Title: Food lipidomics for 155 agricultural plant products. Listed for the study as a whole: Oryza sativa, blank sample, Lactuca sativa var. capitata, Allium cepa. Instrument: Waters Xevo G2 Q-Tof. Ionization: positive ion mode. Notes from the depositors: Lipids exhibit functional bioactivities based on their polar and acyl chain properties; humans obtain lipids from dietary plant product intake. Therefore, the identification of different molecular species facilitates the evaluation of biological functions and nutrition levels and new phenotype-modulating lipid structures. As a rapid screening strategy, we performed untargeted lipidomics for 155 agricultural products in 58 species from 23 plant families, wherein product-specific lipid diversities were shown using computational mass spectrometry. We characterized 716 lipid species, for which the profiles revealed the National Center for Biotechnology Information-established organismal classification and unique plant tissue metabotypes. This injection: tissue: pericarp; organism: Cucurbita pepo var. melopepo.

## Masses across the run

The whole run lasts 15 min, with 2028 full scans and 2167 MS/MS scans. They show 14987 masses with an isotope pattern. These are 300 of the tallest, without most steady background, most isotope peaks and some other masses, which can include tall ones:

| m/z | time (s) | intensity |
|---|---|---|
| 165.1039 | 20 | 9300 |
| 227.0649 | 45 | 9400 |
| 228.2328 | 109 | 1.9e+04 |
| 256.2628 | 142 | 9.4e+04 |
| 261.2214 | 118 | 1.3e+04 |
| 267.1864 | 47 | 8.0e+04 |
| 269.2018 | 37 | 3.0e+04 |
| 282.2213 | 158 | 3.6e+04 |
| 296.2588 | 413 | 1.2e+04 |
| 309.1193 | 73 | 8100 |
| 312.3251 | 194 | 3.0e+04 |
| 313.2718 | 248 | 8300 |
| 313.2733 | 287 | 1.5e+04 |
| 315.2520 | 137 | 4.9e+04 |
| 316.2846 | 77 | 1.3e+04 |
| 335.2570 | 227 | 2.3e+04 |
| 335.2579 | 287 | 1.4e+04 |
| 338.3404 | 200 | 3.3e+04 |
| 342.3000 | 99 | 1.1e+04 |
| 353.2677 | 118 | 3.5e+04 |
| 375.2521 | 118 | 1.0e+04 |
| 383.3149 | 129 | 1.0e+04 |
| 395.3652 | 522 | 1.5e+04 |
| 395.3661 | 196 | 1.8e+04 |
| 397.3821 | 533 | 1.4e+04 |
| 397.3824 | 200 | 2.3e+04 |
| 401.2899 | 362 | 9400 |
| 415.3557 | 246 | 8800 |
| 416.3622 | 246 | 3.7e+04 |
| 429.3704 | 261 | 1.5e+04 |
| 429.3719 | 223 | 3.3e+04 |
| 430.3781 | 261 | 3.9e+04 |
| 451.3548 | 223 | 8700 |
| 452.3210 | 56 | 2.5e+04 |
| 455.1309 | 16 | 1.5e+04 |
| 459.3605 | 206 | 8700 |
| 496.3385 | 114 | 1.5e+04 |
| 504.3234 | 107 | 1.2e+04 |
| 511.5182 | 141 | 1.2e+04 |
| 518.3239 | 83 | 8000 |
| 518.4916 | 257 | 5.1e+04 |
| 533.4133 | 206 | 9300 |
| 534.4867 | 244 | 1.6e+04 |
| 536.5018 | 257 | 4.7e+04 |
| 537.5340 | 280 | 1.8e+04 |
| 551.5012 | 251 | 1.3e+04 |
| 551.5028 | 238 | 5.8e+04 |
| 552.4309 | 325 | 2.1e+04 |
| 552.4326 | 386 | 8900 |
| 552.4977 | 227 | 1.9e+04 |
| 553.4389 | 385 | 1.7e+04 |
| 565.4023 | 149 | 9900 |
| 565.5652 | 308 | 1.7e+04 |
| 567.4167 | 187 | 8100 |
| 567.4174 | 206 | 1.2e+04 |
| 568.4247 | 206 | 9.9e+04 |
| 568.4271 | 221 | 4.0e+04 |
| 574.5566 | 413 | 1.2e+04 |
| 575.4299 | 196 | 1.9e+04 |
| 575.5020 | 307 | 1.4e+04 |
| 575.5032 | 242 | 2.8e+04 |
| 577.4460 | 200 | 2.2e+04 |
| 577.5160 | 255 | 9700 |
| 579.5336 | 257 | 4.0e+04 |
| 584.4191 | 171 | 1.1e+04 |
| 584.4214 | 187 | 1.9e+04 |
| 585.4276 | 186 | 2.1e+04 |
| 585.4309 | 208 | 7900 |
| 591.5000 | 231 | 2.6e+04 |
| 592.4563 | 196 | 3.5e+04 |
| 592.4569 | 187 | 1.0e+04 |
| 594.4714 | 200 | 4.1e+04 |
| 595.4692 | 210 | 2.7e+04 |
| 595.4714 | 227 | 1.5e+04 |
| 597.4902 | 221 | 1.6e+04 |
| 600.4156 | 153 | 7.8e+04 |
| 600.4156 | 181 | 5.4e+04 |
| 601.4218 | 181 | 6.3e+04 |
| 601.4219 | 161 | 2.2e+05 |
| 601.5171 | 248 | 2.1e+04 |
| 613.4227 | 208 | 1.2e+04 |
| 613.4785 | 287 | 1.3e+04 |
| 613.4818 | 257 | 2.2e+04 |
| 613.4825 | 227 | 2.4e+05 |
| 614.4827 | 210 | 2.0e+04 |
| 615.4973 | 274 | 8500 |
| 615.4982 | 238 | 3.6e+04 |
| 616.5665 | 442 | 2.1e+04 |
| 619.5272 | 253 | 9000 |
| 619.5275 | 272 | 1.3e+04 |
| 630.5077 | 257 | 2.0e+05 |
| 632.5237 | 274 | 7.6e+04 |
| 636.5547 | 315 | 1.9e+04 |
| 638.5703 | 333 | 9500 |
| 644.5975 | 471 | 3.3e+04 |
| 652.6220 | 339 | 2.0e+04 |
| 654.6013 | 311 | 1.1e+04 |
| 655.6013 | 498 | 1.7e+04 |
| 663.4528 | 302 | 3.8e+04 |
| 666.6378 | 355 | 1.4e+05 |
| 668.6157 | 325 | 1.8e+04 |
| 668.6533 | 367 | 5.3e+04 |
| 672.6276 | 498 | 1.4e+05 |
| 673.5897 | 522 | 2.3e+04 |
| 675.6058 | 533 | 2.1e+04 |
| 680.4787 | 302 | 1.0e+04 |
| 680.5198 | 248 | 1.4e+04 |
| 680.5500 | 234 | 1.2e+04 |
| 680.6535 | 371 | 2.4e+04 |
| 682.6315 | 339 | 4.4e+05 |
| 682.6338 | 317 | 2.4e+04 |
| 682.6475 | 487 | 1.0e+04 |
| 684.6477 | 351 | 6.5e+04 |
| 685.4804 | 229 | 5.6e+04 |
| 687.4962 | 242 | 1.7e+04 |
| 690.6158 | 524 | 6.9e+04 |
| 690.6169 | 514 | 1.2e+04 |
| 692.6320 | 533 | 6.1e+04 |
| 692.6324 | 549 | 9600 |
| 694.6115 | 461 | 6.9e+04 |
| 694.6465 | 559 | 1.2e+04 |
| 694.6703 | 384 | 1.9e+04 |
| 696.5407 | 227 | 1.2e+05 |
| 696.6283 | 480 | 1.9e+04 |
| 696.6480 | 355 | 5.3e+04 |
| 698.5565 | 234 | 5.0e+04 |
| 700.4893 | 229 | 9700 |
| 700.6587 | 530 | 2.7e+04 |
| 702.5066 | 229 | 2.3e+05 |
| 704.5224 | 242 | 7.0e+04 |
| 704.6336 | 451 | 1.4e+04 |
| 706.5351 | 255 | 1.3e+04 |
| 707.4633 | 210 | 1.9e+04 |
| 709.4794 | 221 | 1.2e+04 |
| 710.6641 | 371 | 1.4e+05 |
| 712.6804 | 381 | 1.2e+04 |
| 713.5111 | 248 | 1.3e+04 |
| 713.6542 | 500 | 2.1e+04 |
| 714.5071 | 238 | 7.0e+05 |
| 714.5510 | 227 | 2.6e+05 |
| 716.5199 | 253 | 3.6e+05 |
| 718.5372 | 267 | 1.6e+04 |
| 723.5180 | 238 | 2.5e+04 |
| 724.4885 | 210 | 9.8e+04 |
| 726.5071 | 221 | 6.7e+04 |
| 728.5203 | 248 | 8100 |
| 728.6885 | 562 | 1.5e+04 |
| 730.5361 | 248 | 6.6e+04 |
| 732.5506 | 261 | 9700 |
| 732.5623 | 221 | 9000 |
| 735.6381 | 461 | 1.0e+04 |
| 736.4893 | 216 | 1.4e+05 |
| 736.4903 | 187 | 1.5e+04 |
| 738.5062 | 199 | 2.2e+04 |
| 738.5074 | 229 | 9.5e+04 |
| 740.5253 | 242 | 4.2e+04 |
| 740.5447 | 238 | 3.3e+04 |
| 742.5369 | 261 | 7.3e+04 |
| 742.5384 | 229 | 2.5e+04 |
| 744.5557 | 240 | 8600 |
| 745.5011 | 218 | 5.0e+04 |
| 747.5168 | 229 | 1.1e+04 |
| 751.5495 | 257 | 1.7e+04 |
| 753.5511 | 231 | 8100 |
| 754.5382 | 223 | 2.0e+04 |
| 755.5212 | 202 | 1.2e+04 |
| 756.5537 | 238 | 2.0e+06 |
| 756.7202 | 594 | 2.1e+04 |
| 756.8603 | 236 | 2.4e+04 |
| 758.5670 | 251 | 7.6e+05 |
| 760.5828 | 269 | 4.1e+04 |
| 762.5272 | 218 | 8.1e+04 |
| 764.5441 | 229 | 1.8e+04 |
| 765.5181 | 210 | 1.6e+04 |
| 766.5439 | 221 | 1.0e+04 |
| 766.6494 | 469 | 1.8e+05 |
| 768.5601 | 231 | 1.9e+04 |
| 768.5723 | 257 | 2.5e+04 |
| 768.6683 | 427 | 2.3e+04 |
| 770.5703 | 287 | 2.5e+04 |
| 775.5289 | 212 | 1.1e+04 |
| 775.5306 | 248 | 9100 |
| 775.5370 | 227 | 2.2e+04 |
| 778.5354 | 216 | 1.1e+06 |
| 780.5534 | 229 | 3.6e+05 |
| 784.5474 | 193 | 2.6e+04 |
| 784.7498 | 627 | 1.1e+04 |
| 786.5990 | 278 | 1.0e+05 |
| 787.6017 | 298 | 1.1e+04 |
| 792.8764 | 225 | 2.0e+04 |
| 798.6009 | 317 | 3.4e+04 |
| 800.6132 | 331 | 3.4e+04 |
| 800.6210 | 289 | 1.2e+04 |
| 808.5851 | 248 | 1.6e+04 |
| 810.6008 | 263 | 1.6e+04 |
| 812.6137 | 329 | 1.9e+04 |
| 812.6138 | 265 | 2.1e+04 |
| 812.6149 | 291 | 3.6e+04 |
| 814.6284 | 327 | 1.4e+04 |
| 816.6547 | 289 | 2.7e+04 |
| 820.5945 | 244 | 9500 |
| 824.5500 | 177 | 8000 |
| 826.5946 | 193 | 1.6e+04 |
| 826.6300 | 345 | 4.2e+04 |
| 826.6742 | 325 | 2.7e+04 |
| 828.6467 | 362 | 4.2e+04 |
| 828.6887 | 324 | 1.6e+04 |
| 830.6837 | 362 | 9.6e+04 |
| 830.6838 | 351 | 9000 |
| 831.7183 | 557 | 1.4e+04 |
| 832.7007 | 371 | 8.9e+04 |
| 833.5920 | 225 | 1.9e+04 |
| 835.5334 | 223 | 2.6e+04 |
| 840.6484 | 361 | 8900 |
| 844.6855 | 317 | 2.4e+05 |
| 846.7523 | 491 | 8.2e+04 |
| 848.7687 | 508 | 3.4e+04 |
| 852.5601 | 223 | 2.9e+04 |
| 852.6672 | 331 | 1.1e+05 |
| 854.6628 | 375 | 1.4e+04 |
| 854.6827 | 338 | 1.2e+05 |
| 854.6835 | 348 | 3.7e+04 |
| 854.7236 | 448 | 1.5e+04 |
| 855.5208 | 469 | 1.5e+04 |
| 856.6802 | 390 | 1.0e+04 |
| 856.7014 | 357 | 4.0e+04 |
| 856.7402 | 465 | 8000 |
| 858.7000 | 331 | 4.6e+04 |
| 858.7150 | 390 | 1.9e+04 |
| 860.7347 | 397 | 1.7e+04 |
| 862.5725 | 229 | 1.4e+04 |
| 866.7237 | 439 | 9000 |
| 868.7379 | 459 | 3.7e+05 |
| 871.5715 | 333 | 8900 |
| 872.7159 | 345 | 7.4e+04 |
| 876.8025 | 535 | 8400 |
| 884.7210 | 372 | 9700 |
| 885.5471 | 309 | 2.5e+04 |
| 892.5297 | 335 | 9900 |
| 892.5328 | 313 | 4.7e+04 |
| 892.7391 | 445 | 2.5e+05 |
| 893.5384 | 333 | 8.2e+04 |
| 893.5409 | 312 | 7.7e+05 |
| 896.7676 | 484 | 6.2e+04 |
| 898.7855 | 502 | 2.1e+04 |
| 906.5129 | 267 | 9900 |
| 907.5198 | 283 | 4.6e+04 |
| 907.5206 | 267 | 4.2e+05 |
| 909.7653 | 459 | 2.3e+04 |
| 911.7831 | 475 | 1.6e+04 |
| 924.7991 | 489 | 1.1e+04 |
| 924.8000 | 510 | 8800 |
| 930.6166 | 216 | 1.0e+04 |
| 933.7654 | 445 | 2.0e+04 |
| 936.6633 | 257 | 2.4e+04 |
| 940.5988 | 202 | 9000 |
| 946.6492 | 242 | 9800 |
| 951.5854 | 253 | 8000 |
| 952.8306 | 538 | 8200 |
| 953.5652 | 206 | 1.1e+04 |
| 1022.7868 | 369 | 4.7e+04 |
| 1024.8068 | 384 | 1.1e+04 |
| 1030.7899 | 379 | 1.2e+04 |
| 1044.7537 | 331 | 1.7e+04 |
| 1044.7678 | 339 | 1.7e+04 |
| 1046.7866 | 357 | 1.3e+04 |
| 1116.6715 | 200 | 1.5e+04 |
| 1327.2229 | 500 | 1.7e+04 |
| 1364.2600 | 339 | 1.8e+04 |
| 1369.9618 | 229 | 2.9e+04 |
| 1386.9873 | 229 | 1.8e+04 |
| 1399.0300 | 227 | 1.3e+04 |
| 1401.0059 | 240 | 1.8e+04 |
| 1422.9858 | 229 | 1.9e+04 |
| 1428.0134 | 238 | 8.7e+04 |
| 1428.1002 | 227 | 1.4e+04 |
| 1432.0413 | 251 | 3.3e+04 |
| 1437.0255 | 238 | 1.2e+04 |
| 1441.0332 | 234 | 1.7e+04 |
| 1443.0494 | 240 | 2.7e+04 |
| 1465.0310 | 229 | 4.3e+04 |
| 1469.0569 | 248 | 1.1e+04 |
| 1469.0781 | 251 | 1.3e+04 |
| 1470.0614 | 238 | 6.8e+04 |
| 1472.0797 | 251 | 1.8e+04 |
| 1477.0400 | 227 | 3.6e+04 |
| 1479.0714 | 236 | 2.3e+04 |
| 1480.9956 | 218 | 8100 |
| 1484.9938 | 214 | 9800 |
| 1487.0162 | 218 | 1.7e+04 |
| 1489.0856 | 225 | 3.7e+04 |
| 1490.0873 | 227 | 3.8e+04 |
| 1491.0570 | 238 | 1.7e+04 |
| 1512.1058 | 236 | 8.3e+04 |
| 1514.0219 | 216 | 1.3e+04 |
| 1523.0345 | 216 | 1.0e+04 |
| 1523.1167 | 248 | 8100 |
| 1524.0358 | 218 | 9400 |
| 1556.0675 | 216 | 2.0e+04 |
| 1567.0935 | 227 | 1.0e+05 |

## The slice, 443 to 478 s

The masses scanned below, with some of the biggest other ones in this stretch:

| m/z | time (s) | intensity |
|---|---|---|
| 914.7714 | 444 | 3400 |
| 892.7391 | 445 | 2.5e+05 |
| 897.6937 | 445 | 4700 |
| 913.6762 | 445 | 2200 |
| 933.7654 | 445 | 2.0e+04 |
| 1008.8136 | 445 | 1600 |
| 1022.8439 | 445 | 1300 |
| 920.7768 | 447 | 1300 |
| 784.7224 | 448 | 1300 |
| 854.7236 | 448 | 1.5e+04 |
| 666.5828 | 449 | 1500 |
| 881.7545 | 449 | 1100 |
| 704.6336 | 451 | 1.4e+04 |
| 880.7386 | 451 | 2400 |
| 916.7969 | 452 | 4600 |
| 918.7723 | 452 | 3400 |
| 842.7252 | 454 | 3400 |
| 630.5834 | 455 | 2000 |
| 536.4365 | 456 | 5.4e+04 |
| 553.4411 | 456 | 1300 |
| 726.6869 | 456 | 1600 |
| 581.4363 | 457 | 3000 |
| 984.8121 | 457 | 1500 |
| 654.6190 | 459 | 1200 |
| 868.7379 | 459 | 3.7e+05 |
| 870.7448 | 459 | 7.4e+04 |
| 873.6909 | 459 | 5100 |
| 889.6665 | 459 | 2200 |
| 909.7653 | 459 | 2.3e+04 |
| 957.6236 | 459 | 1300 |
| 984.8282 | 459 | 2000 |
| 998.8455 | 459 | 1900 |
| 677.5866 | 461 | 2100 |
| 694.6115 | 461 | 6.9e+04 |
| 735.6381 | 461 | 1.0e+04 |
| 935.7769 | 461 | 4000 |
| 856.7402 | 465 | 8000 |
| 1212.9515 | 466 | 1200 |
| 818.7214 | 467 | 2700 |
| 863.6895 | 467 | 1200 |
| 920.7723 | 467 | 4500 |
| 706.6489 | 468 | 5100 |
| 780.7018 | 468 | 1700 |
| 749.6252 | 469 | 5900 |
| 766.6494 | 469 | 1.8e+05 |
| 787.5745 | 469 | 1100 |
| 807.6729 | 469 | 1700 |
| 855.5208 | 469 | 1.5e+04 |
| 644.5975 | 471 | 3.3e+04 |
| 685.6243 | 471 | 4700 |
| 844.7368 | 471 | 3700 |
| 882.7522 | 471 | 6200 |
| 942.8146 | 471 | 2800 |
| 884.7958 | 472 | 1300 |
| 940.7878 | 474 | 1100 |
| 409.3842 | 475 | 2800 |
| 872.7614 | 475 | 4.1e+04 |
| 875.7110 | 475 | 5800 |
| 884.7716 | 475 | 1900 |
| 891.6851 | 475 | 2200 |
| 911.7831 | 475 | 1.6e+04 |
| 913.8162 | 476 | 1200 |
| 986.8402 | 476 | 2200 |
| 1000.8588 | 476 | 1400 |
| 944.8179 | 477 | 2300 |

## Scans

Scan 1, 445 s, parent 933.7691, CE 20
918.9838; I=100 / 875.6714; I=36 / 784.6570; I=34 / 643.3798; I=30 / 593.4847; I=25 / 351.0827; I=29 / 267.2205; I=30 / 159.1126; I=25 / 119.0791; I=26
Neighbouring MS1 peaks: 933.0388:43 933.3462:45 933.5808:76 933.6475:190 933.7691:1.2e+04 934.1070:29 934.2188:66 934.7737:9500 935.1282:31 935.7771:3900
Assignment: Ion formula probably C59H101N2O6+. This ion alone may not settle the call.

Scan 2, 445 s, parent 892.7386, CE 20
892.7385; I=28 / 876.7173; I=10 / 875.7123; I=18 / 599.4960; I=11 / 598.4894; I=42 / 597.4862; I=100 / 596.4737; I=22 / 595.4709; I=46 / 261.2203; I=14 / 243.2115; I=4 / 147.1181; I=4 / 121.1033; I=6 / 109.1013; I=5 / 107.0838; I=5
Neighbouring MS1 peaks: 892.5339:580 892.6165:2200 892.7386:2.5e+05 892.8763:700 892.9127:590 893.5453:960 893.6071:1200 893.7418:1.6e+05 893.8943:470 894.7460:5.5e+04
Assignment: Ion formula C57H98NO6+; adduct and structure open. (p = 0.99).
Fragment ions: 107.0838 C8H11+; 109.1013 C8H13+; 147.1181 C11H15+; 243.2115 C18H27+; 261.2203 C18H29O+; 595.4709 C39H63O4+; 597.4862 C39H65O4+; 875.7123 C57H95O6+; 892.7385 C57H98NO6+ (precursor)

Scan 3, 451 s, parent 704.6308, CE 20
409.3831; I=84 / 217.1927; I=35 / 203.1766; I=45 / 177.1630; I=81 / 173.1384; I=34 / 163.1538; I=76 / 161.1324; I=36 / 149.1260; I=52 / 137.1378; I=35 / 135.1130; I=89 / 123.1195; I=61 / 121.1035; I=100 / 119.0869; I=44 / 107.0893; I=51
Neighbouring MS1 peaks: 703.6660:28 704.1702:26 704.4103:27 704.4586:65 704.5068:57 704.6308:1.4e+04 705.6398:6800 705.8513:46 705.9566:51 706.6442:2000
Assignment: Ion formula probably C48H82NO2+. This scan alone may not settle the call. Some main peaks are unassigned, so the spectrum may be mixed.

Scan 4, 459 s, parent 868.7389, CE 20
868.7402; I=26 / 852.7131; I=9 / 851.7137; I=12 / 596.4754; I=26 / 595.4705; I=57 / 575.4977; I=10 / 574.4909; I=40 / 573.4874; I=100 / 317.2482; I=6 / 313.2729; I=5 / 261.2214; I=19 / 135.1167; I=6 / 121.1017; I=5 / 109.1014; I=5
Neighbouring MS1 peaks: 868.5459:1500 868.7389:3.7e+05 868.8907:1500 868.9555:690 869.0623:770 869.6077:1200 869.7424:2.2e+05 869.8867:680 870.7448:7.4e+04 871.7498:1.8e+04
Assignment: triacylglycerol; TG 52:6; C55H94O6; [M+NH4]+. Sum composition; the individual chains are not resolved.
Fragment ions: 109.1014 C8H13+; 121.1017 C9H13+; 135.1167 C10H15+; 261.2214 C18H29O+; 313.2729 C19H37O3+; 317.2482 C21H33O2+; 573.4874 C37H65O4+; 575.4977 C37H67O4+; 595.4705 C39H63O4+; 851.7137 C55H95O6+; 852.7131 C54H94NO6+; 868.7402 C55H98NO6+ (precursor)

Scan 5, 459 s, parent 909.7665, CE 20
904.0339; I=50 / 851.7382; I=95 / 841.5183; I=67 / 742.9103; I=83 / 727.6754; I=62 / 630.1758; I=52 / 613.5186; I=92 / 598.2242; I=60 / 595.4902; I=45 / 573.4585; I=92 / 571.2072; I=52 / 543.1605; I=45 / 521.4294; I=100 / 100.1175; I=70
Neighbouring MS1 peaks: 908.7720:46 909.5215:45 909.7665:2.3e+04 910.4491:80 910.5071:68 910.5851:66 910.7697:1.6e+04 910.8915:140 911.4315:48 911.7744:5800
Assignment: Ion formula C57H101N2O6+; adduct and structure open. This ion alone may not settle the call.

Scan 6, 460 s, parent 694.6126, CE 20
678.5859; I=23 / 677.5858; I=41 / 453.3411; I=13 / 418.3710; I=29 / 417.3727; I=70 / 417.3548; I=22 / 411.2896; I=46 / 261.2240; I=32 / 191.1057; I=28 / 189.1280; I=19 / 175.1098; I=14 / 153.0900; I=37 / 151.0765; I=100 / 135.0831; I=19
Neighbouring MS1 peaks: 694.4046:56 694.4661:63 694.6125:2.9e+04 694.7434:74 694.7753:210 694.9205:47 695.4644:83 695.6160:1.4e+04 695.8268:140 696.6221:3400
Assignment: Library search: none. No formula scored well. Precursor loses NH3 to 677.5858.

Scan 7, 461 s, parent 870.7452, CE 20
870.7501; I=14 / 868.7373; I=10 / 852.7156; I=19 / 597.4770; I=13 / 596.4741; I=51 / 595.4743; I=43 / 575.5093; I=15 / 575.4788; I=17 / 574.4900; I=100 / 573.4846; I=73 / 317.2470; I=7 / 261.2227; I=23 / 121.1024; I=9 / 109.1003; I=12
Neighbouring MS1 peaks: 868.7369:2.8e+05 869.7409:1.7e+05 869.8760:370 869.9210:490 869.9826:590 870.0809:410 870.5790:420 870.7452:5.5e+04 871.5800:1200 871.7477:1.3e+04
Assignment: Ion formula C55H100NO6+; adduct and structure open. This scan alone may not settle the call. (p = 0.92).
Fragment ions: 109.1003 C8H13+; 121.1024 C9H13+; 261.2227 C18H29O+; 317.2470 C21H33O2+; 573.4846 C37H65O4+; 575.5093 C37H67O4+; 870.7501 C55H100NO6+ (precursor)

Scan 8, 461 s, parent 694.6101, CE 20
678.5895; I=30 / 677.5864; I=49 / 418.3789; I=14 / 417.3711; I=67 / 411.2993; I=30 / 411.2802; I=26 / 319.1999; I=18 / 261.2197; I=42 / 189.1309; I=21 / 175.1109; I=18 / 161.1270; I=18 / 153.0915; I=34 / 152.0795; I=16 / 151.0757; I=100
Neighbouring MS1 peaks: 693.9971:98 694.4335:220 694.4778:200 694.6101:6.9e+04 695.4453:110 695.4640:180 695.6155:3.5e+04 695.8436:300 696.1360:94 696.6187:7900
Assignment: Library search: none. No formula scored well. Precursor loses NH3 to 677.5864.

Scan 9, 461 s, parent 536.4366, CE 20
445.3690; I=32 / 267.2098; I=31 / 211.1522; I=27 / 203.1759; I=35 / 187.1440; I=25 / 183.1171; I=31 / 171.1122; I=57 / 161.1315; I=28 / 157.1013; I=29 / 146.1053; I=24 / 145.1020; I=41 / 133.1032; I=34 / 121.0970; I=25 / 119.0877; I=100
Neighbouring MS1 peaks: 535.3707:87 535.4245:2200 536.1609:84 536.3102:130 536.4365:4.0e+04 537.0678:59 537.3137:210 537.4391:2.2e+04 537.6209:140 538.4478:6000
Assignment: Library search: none. No formula scored well.

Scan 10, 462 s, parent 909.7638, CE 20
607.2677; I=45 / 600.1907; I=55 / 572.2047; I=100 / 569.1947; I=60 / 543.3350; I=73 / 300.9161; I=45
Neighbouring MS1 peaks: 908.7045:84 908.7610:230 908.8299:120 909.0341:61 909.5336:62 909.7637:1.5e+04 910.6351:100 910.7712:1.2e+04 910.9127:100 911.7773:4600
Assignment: Ion formula C57H101N2O6+; adduct and structure open. This ion alone may not settle the call. Some main peaks are unassigned, so the spectrum may be mixed.

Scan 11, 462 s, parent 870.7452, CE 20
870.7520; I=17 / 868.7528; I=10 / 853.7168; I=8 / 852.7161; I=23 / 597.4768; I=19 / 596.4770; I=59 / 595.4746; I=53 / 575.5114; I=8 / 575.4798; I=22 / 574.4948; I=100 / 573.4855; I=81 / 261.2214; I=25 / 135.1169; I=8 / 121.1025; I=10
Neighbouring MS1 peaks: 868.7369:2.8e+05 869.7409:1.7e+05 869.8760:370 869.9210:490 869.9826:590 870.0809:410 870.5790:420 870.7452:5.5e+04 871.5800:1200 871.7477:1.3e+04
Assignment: Ion formula C55H98NO6+; adduct and structure open. The selected precursor is its M+2 isotope peak. (p = 0.90)

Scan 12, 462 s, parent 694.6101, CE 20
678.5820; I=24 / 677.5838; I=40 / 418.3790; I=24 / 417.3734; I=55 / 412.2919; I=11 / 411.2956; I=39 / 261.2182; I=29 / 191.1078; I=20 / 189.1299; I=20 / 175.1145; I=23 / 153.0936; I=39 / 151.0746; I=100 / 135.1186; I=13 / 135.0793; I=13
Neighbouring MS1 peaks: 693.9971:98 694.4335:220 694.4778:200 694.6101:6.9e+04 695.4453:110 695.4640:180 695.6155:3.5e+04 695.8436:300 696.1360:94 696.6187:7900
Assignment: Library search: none. No formula scored well. Precursor loses NH3 to 677.5838. By mass alone: 135.1186 C10H15+.

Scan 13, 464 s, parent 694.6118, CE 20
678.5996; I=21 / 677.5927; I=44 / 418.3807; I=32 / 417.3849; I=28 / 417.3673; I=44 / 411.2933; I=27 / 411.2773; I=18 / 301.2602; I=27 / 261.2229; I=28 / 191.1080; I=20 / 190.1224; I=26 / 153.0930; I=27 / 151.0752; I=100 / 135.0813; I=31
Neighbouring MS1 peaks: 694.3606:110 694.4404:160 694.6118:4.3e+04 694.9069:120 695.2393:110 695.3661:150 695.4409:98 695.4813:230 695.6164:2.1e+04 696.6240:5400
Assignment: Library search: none. No formula scored well.

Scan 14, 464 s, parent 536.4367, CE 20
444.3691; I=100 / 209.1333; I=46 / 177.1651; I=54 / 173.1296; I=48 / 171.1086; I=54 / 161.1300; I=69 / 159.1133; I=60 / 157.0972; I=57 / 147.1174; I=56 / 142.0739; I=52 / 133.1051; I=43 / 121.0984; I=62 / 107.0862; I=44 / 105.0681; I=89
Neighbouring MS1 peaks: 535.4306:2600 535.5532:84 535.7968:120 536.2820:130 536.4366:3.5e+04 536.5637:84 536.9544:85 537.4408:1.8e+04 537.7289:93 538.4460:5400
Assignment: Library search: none. No formula scored well. By mass alone: 147.1174 C11H15+, 107.0862 C8H11+.

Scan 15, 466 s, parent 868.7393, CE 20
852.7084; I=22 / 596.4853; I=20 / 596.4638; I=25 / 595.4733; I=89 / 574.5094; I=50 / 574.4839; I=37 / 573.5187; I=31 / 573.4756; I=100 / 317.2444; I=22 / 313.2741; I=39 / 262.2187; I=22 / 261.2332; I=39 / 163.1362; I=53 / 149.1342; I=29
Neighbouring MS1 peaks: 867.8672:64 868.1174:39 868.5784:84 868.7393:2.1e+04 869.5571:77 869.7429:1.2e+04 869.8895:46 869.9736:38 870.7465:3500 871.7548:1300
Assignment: Ion formula probably C55H98NO6+. (p = 0.82). Likely class: Glycerolipids.
Fragment ions: 149.1342 C11H17+; 262.2187 C17H28NO+; 313.2741 C19H37O3+; 317.2444 C21H33O2+; 573.5187 C38H69O3+; 574.4839 C36H64NO4+; 595.4733 C39H63O4+; 596.4638 C38H62NO4+; 596.4853 C35H66NO6+; 852.7084 C54H94NO6+

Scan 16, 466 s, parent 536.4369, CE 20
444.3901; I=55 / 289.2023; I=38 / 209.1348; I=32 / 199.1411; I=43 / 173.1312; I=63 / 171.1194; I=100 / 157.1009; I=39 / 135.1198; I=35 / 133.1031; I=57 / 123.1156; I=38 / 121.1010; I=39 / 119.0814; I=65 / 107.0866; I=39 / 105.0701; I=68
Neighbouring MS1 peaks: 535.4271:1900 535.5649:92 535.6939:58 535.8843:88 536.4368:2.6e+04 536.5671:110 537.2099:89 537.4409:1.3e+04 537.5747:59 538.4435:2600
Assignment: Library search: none. No formula scored well. By mass alone: 107.0866 C8H11+.

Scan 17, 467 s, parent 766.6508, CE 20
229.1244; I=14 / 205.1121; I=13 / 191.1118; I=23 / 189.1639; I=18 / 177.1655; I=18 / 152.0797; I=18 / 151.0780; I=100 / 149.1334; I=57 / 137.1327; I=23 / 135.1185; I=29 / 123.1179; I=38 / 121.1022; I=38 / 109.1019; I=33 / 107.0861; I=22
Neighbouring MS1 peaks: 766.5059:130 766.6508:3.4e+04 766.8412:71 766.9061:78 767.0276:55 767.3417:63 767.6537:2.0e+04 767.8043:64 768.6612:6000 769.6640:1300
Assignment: Ion C53H84NO2+, likely [M+NH4]+ of C53H80O2; structure open. (p = 0.83).
Fragment ions: 107.0861 C8H11+; 109.1019 C8H13+; 121.1022 C9H13+; 123.1179 C9H15+; 135.1185 C10H15+; 137.1327 C10H17+; 149.1334 C11H17+; 177.1655 C13H21+; 189.1639 C14H21+; 229.1244 C15H17O2+
Candidates for C53H80O2 [M+NH4]+, with the chance of each: Plastoquinone, CC(C)=CCCC(C)=CCCC(C)=CCCC(C)=CCCC(C)=CCCC(C)=CCCC(C)=CCCC(C)=CCCC(C)=CCC1=CC(=O)C(C)=C(C)C1=O 46%; CC(C)=CCCC(C)=CCCC(C)=CCCC(C)=CCCC(C)=CCCC=C(C)CCC(C)=CCCC(C)=CCCC(C)=CCC1=CC(=O)C(C)=C(C)C1=O 4%; not listed 50%

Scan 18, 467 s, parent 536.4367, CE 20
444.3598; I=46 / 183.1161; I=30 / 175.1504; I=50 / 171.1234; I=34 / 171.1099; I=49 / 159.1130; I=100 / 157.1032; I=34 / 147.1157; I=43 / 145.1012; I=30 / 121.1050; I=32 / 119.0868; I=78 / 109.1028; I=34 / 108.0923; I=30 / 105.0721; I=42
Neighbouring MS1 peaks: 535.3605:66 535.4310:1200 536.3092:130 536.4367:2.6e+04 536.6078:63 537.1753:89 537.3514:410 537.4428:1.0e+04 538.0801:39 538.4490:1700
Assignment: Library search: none. No formula scored well. By mass alone: 109.1028 C8H13+.

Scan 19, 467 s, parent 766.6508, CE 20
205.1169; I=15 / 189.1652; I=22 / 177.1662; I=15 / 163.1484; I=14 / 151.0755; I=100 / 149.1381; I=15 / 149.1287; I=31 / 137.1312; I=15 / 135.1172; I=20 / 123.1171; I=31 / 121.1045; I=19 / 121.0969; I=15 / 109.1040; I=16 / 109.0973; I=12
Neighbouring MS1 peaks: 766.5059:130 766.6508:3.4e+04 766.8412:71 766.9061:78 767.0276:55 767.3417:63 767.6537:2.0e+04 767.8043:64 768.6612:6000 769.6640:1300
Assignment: Ion C53H84NO2+, likely [M+NH4]+ of C53H80O2; structure open. This scan alone may not settle the call. (p = 0.79).
Fragment ions: 123.1171 C9H15+; 135.1172 C10H15+; 137.1312 C10H17+; 151.0755 C9H11O2+; 163.1484 C12H19+; 189.1652 C14H21+
Candidates for C53H80O2 [M+NH4]+, with the chance of each: Plastoquinone, CC(C)=CCCC(C)=CCCC(C)=CCCC(C)=CCCC(C)=CCCC(C)=CCCC(C)=CCCC(C)=CCCC(C)=CCC1=CC(=O)C(C)=C(C)C1=O 33%; CC(C)=CCCC(C)=CCCC(C)=CCCC(C)=CCCC(C)=CCCC=C(C)CCC(C)=CCCC(C)=CCCC(C)=CCC1=CC(=O)C(C)=C(C)C1=O 3%; not listed 64%

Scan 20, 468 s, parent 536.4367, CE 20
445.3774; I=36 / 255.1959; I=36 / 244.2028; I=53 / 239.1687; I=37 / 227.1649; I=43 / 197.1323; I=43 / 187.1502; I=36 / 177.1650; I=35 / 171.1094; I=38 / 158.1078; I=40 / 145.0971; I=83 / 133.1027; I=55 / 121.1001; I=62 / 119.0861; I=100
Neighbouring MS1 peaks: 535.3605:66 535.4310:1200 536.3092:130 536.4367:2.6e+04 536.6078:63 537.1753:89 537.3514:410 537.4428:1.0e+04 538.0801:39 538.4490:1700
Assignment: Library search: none. No formula scored well. Precursor loses C3H9NO2 to 445.3774. By mass alone: 119.0861 C9H11+.

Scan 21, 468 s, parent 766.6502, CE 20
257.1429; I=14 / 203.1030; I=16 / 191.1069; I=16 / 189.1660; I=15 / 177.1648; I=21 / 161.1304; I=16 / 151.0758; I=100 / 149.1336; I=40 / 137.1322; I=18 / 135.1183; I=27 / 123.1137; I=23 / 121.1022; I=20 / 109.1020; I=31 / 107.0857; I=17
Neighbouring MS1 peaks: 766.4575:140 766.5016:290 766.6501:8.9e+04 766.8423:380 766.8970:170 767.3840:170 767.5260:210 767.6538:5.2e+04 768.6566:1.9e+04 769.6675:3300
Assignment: Ion C53H84NO2+, likely [M+NH4]+ of C53H80O2; structure open. (p = 0.84).
Fragment ions: 107.0857 C8H11+; 109.1020 C8H13+; 121.1022 C9H13+; 135.1183 C10H15+; 137.1322 C10H17+; 149.1336 C11H17+; 151.0758 C9H11O2+; 177.1648 C13H21+; 191.1069 C12H15O2+
Candidates for C53H80O2 [M+NH4]+, with the chance of each: Plastoquinone, CC(C)=CCCC(C)=CCCC(C)=CCCC(C)=CCCC(C)=CCCC(C)=CCCC(C)=CCCC(C)=CCCC(C)=CCC1=CC(=O)C(C)=C(C)C1=O 46%; CC(C)=CCCC(C)=CCCC(C)=CCCC(C)=CCCC(C)=CCCC=C(C)CCC(C)=CCCC(C)=CCCC(C)=CCC1=CC(=O)C(C)=C(C)C1=O 4%; not listed 50%

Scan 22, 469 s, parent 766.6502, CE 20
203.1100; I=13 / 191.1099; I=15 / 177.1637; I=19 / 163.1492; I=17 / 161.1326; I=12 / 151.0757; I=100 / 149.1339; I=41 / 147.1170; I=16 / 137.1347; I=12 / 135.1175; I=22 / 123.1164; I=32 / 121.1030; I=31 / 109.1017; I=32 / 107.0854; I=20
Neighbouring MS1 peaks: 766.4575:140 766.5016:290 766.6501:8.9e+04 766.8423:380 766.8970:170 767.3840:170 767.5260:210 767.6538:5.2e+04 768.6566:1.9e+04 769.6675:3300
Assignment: Ion C53H84NO2+, likely [M+NH4]+ of C53H80O2; structure open. (p = 0.84).
Fragment ions: 107.0854 C8H11+; 109.1017 C8H13+; 123.1164 C9H15+; 135.1175 C10H15+; 147.1170 C11H15+; 149.1339 C11H17+; 151.0757 C9H11O2+; 161.1326 C12H17+; 163.1492 C12H19+; 177.1637 C13H21+
Candidates for C53H80O2 [M+NH4]+, with the chance of each: Plastoquinone, CC(C)=CCCC(C)=CCCC(C)=CCCC(C)=CCCC(C)=CCCC(C)=CCCC(C)=CCCC(C)=CCCC(C)=CCC1=CC(=O)C(C)=C(C)C1=O 46%; CC(C)=CCCC(C)=CCCC(C)=CCCC(C)=CCCC(C)=CCCC=C(C)CCC(C)=CCCC(C)=CCCC(C)=CCC1=CC(=O)C(C)=C(C)C1=O 4%; not listed 50%

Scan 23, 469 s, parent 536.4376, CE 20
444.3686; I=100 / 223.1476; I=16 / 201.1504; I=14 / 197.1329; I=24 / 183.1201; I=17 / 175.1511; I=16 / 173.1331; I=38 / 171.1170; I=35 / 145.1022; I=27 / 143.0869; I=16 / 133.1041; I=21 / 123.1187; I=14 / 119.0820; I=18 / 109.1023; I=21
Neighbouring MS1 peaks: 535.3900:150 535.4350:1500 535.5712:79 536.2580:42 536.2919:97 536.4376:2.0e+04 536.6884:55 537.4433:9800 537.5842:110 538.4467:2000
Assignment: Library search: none. No formula scored well. By mass alone: 123.1187 C9H15+, 109.1023 C8H13+.

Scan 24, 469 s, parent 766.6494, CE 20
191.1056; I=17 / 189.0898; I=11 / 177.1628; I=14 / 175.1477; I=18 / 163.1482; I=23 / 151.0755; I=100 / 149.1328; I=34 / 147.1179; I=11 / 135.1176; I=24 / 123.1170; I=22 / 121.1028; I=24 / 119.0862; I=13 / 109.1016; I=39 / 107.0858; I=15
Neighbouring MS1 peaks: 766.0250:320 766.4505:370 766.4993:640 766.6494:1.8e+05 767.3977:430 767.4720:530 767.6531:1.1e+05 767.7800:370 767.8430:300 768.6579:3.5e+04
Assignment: Ion C53H84NO2+, likely [M+NH4]+ of C53H80O2; structure open. (p = 0.84).
Fragment ions: 107.0858 C8H11+; 109.1016 C8H13+; 119.0862 C9H11+; 121.1028 C9H13+; 123.1170 C9H15+; 135.1176 C10H15+; 147.1179 C11H15+; 149.1328 C11H17+; 151.0755 C9H11O2+; 163.1482 C12H19+; 175.1477 C13H19+; 177.1628 C13H21+; 189.0898 C12H13O2+; 191.1056 C12H15O2+
Candidates for C53H80O2 [M+NH4]+, with the chance of each: Plastoquinone, CC(C)=CCCC(C)=CCCC(C)=CCCC(C)=CCCC(C)=CCCC(C)=CCCC(C)=CCCC(C)=CCCC(C)=CCC1=CC(=O)C(C)=C(C)C1=O 46%; CC(C)=CCCC(C)=CCCC(C)=CCCC(C)=CCCC(C)=CCCC=C(C)CCC(C)=CCCC(C)=CCCC(C)=CCC1=CC(=O)C(C)=C(C)C1=O 4%; not listed 50%

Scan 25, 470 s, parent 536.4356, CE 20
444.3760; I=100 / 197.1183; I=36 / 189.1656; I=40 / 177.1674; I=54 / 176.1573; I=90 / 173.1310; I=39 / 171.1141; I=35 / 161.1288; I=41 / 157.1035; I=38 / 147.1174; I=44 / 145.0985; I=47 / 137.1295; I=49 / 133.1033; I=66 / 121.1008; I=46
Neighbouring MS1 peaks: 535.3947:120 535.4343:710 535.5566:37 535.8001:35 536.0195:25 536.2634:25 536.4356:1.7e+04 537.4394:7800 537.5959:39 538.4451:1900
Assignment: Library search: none. No formula scored well. By mass alone: 147.1174 C11H15+.

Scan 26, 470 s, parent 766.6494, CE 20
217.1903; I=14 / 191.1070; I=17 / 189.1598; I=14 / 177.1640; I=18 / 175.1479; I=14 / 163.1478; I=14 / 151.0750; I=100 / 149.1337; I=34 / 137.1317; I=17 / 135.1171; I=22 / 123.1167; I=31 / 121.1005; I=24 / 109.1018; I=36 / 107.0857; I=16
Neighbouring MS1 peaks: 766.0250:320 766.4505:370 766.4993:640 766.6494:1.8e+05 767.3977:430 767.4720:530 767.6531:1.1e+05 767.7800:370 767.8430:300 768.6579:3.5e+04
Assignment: Ion C53H84NO2+, likely [M+NH4]+ of C53H80O2; structure open. (p = 0.84).
Fragment ions: 107.0857 C8H11+; 109.1018 C8H13+; 121.1005 C9H13+; 123.1167 C9H15+; 135.1171 C10H15+; 137.1317 C10H17+; 149.1337 C11H17+; 151.0750 C9H11O2+; 163.1478 C12H19+; 175.1479 C13H19+; 177.1640 C13H21+; 191.1070 C12H15O2+
Candidates for C53H80O2 [M+NH4]+, with the chance of each: Plastoquinone, CC(C)=CCCC(C)=CCCC(C)=CCCC(C)=CCCC(C)=CCCC(C)=CCCC(C)=CCCC(C)=CCCC(C)=CCC1=CC(=O)C(C)=C(C)C1=O 46%; CC(C)=CCCC(C)=CCCC(C)=CCCC(C)=CCCC(C)=CCCC=C(C)CCC(C)=CCCC(C)=CCCC(C)=CCC1=CC(=O)C(C)=C(C)C1=O 4%; not listed 50%

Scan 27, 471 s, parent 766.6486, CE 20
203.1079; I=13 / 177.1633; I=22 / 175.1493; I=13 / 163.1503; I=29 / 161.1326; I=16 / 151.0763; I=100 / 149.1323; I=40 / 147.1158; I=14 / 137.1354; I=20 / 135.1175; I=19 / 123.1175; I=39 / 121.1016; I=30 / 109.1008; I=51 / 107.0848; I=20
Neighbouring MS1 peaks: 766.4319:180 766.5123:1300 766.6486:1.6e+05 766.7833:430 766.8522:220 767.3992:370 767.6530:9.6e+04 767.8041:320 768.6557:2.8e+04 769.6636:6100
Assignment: Ion C53H84NO2+, likely [M+NH4]+ of C53H80O2; structure open. (p = 0.85).
Fragment ions: 107.0848 C8H11+; 109.1008 C8H13+; 121.1016 C9H13+; 123.1175 C9H15+; 135.1175 C10H15+; 147.1158 C11H15+; 149.1323 C11H17+; 151.0763 C9H11O2+; 161.1326 C12H17+; 175.1493 C13H19+; 177.1633 C13H21+; 203.1079 C13H15O2+
Candidates for C53H80O2 [M+NH4]+, with the chance of each: Plastoquinone, CC(C)=CCCC(C)=CCCC(C)=CCCC(C)=CCCC(C)=CCCC(C)=CCCC(C)=CCCC(C)=CCCC(C)=CCC1=CC(=O)C(C)=C(C)C1=O 46%; CC(C)=CCCC(C)=CCCC(C)=CCCC(C)=CCCC(C)=CCCC=C(C)CCC(C)=CCCC(C)=CCCC(C)=CCC1=CC(=O)C(C)=C(C)C1=O 4%; not listed 50%

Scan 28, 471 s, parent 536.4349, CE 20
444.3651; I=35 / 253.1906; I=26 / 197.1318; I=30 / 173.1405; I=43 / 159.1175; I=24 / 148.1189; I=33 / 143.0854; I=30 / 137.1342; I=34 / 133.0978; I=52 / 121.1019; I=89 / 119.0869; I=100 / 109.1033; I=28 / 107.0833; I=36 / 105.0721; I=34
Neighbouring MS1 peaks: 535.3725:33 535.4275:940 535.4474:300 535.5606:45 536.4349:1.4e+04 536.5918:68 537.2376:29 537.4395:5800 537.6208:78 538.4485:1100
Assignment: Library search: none. No formula scored well. By mass alone: 137.1342 C10H17+, 121.1019 C9H13+.

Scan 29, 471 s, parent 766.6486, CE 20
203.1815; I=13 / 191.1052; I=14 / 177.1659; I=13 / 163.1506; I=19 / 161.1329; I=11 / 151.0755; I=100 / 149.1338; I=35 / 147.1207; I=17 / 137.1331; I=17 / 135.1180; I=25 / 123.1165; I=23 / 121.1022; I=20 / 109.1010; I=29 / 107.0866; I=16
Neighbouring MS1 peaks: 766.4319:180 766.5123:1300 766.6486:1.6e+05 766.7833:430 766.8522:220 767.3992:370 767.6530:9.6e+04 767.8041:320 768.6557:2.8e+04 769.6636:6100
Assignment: Ion C53H84NO2+, likely [M+NH4]+ of C53H80O2; structure open. (p = 0.85).
Fragment ions: 107.0866 C8H11+; 109.1010 C8H13+; 121.1022 C9H13+; 123.1165 C9H15+; 135.1180 C10H15+; 137.1331 C10H17+; 149.1338 C11H17+; 151.0755 C9H11O2+; 161.1329 C12H17+; 191.1052 C12H15O2+; 203.1815 C15H23+
Candidates for C53H80O2 [M+NH4]+, with the chance of each: Plastoquinone, CC(C)=CCCC(C)=CCCC(C)=CCCC(C)=CCCC(C)=CCCC(C)=CCCC(C)=CCCC(C)=CCCC(C)=CCC1=CC(=O)C(C)=C(C)C1=O 46%; CC(C)=CCCC(C)=CCCC(C)=CCCC(C)=CCCC(C)=CCCC=C(C)CCC(C)=CCCC(C)=CCCC(C)=CCC1=CC(=O)C(C)=C(C)C1=O 4%; not listed 50%

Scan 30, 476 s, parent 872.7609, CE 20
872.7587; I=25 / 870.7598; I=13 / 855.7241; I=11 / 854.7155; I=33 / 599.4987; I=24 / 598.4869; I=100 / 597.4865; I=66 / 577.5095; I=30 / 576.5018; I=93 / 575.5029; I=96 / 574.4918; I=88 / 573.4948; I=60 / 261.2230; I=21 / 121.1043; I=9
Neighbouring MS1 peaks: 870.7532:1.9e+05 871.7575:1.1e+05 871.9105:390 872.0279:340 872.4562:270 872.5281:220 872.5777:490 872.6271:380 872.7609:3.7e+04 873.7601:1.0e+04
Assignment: Ion formula C55H100NO6+; adduct and structure open. (p = 0.92) Likely class: Glycerolipids. The selected precursor is its M+2 isotope peak.

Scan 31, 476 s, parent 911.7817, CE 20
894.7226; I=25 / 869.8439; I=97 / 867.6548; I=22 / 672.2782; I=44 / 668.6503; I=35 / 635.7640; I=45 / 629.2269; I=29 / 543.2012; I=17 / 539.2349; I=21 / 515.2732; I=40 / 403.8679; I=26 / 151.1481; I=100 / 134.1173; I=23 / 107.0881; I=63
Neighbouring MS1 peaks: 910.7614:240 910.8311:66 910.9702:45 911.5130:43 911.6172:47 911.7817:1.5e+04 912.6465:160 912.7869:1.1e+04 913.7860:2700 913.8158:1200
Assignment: Ion formula C57H103N2O6+; adduct and structure open. This ion alone may not settle the call. Some main peaks are unassigned, so the spectrum may be mixed.

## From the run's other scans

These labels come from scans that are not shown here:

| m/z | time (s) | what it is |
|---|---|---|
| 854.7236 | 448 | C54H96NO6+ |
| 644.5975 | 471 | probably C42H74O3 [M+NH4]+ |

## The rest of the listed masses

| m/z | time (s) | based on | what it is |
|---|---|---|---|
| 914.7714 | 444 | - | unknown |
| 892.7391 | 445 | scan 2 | C57H98NO6+ |
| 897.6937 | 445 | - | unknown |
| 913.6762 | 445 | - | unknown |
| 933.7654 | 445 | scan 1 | tentatively C59H101N2O6+ |
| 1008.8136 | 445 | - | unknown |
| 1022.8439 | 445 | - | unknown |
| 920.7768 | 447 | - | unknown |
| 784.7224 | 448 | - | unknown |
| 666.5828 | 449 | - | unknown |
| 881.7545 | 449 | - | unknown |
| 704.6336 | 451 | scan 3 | tentatively C48H82NO2+ (the spectrum may be mixed) |
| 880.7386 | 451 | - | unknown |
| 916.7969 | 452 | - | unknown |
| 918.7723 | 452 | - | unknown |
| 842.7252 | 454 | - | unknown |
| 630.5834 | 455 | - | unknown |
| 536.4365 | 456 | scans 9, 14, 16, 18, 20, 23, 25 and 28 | unknown |
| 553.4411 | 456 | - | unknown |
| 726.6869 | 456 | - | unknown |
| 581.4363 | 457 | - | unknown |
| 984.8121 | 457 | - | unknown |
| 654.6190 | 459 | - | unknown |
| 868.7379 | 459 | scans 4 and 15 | TG 52:6, C55H94O6 [M+NH4]+ |
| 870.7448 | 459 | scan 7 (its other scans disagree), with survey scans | probably an isotope peak of 868.7379, and not the ion that its scan alone suggests |
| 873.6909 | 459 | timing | probably [M+Na]+ of the molecule that gives 868.7379 (TG 52:6) |
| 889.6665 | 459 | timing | probably [M+K]+ of the molecule that gives 868.7379 (TG 52:6) |
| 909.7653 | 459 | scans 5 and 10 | probably C57H101N2O6+ |
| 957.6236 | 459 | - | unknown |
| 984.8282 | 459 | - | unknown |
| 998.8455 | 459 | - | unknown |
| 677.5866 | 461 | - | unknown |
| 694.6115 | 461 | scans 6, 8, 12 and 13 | unknown |
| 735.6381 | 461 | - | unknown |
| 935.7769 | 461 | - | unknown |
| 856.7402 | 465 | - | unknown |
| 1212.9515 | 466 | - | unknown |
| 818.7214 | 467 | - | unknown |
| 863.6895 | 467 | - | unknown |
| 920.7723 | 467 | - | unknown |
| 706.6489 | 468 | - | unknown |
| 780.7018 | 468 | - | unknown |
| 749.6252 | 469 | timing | probably [M+H]+ of the molecule that gives 766.6494 (C53H80O2) |
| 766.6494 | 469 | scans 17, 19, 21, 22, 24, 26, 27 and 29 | probably C53H80O2 [M+NH4]+ |
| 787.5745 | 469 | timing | probably [M+K]+ of the molecule that gives 766.6494 (C53H80O2) |
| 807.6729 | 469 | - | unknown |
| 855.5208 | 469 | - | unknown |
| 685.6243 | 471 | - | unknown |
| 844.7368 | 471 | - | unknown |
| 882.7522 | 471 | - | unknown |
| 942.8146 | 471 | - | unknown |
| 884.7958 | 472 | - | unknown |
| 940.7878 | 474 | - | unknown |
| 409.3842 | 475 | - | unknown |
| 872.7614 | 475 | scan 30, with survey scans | probably an isotope peak of 870.7539 |
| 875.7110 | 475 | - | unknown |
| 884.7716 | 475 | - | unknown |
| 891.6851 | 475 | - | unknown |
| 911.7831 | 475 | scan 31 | probably C57H103N2O6+ (the spectrum may be mixed) |
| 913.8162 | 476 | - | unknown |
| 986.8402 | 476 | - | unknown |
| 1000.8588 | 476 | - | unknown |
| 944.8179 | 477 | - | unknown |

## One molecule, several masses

- At 459 s, 3 masses probably come from one molecule, TG 52:6 (C55H94O6): 868.7379 [M+NH4]+, 873.6909 [M+Na]+ and 889.6665 [M+K]+.
- At 469 s, 3 masses probably come from one molecule, C53H80O2: 766.6494 [M+NH4]+, 749.6252 [M+H]+ and 787.5745 [M+K]+.